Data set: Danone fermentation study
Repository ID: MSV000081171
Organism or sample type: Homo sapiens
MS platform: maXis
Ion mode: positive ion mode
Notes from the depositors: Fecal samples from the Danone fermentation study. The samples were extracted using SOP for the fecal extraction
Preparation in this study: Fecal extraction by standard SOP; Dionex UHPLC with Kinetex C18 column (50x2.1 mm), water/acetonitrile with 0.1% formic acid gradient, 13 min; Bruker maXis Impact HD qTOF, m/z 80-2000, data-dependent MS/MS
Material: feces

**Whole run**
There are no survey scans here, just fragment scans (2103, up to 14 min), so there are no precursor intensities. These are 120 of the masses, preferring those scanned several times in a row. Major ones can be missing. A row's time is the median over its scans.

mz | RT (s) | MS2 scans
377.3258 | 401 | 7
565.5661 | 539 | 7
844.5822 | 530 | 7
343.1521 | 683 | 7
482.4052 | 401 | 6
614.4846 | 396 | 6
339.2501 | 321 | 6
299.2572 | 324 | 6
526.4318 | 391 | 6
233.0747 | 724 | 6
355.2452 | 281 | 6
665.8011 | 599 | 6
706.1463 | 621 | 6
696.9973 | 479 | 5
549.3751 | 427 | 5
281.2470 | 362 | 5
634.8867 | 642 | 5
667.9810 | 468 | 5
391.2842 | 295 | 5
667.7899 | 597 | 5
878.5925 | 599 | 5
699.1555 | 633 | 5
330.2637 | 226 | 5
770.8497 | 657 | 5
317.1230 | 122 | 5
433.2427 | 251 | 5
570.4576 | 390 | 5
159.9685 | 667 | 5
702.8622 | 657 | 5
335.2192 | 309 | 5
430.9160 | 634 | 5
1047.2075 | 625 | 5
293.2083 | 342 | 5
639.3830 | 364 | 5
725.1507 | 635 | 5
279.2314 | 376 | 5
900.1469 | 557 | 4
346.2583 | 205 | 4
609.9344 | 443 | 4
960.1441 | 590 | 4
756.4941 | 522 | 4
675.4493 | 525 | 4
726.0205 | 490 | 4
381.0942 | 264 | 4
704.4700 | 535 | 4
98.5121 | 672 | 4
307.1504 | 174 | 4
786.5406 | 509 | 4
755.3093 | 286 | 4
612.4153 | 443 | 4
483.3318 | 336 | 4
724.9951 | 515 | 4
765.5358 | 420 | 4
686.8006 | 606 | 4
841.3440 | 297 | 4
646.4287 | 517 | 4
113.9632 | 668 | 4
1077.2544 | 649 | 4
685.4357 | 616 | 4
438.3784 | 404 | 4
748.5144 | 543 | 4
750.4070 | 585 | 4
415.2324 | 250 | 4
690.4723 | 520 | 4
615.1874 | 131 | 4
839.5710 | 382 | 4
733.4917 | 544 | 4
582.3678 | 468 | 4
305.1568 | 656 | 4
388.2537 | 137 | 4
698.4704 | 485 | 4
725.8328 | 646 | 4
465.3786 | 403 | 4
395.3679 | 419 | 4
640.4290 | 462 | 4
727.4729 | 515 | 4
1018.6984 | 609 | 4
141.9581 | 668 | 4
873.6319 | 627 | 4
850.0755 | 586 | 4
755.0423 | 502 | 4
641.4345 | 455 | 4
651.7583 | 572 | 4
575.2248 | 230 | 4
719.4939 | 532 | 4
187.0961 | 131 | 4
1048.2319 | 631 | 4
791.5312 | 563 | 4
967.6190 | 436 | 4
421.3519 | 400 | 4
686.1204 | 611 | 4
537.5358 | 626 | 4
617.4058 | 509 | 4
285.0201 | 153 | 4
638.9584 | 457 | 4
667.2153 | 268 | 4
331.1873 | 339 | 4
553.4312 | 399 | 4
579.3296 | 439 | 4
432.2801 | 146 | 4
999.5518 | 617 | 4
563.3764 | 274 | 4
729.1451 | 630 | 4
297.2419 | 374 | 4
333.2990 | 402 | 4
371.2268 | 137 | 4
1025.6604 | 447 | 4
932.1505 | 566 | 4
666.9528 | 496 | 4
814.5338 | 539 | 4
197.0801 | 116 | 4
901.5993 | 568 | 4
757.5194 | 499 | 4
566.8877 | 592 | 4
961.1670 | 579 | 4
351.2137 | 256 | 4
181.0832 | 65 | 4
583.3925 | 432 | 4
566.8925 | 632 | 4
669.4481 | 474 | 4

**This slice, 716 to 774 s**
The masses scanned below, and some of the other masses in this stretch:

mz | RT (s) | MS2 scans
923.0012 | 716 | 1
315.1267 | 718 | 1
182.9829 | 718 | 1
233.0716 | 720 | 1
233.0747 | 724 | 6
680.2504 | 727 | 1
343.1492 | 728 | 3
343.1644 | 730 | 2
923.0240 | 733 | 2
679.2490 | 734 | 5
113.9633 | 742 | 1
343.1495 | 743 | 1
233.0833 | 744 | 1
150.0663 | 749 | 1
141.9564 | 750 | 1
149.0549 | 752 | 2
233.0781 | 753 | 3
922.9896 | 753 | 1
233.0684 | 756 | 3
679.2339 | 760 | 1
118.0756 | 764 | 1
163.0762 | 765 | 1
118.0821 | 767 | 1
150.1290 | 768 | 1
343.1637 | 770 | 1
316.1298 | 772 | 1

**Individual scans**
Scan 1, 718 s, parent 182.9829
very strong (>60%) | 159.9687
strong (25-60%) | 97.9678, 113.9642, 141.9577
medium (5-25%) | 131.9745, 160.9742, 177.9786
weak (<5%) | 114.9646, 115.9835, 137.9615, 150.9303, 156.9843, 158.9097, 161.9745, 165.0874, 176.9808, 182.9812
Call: Likely inorganic or metal-containing ion. Confidence 0.80.

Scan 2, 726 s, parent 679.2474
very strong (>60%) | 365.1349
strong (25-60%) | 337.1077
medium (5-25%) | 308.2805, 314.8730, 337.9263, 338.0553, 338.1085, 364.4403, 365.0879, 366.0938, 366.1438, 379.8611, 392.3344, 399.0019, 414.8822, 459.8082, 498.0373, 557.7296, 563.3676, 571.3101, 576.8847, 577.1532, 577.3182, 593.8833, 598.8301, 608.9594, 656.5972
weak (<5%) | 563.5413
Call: Tentative composition C35H35N8O5S+. A better scan would help confirm this. Confidence 0.73.
Chance of each structure for C35H34N8O5S [M+H]+:
0.19 [C-]#[N+]C(=Cc1cc2c(s1)-c1ccc(N(C)CCOC(=O)NCc3ccc(COc4nc(N)nc5nc[nH]c45)cc3)cc1C2(C)C)C(=O)OC
0.07 COC(=O)C(C#N)=Cc1cc2c(s1)-c1ccc(N(C)CCOC(=O)NCc3ccc(COc4nc(N)nc5nc[nH]c45)cc3)cc1C2(C)C
0.74 none of these

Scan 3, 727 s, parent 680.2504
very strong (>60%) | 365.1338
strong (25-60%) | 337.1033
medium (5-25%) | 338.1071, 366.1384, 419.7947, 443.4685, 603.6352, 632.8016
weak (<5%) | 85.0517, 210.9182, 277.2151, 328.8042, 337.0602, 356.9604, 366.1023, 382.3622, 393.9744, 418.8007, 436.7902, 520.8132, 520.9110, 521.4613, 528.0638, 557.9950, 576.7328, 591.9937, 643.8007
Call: Tentative composition C35H35N8O5S+. What was isolated is the M+1 isotope of that ion. Confidence 0.72.

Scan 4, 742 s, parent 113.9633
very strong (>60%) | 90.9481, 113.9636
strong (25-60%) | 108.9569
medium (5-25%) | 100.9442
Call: Probably not a sample metabolite as such: iron adduct ion, FeC2H4NO+. A better scan would help confirm this. Confidence 0.94.

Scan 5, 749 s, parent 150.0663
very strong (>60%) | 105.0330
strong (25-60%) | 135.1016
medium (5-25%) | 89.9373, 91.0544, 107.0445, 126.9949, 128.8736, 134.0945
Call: Ion formula C7H8N3O+; adduct and structure open. A better scan would help confirm this.

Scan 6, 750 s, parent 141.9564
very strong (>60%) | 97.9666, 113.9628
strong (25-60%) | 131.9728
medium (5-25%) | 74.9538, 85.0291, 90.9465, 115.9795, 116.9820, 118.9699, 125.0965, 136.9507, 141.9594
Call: Likely inorganic or metal-containing ion. Confidence 0.80.

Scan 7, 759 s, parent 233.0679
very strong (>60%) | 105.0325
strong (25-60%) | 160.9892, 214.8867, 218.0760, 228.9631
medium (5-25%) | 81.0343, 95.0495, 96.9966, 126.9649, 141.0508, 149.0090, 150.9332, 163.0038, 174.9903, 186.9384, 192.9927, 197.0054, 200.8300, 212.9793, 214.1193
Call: Small ions: 95.0495 C6H7O+, 81.0343 C5H5O+. No confident formula. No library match.

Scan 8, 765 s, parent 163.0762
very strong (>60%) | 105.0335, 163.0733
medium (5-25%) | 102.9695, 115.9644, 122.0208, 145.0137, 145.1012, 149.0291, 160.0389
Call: Formula candidates: C10H11O2+ 0.18. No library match.

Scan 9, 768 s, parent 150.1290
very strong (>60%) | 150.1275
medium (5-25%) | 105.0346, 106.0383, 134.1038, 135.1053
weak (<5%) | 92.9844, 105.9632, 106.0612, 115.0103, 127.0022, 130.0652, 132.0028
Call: No confident formula. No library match.

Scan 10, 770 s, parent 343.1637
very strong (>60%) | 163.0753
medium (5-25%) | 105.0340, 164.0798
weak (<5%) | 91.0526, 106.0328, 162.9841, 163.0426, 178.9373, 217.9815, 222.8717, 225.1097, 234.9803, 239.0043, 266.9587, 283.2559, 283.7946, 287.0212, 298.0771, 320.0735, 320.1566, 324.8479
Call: Ion C19H23N2O4+, likely [M+H]+ of C19H22N2O4; structure open. A better scan would help confirm this. Confidence 0.77.
Assigned peaks:
m/z 105.0340 C7H5O+
m/z 163.0753 C10H11O2+

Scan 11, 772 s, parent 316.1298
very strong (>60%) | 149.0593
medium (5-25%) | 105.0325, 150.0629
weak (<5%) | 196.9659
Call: Formula candidates: C16H18N3O4+ 0.45. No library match.

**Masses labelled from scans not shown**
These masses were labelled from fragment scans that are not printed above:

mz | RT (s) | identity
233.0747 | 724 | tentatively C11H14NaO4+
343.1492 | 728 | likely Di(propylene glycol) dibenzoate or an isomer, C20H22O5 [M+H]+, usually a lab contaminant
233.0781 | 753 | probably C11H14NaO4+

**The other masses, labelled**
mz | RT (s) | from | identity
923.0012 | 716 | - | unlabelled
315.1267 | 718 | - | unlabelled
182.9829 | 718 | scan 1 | probably an inorganic or metal-containing ion
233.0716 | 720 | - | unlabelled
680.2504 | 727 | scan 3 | perhaps an isotope peak of C35H35N8O5S+
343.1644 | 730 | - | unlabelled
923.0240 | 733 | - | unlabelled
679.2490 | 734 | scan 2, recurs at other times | tentatively C35H35N8O5S+ (perhaps background, or a peak's tail)
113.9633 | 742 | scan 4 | probably an iron adduct ion
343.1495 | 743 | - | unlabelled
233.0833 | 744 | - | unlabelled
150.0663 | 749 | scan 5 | probably C7H8N3O+
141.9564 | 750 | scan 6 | probably an inorganic or metal-containing ion
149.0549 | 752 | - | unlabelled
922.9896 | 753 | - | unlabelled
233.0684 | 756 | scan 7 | unlabelled
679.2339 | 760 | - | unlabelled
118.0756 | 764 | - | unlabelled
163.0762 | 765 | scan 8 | unlabelled
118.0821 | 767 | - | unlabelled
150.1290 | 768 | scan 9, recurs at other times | unlabelled (perhaps background, or a peak's tail)
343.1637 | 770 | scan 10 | probably C19H22N2O4 [M+H]+
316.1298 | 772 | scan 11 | unlabelled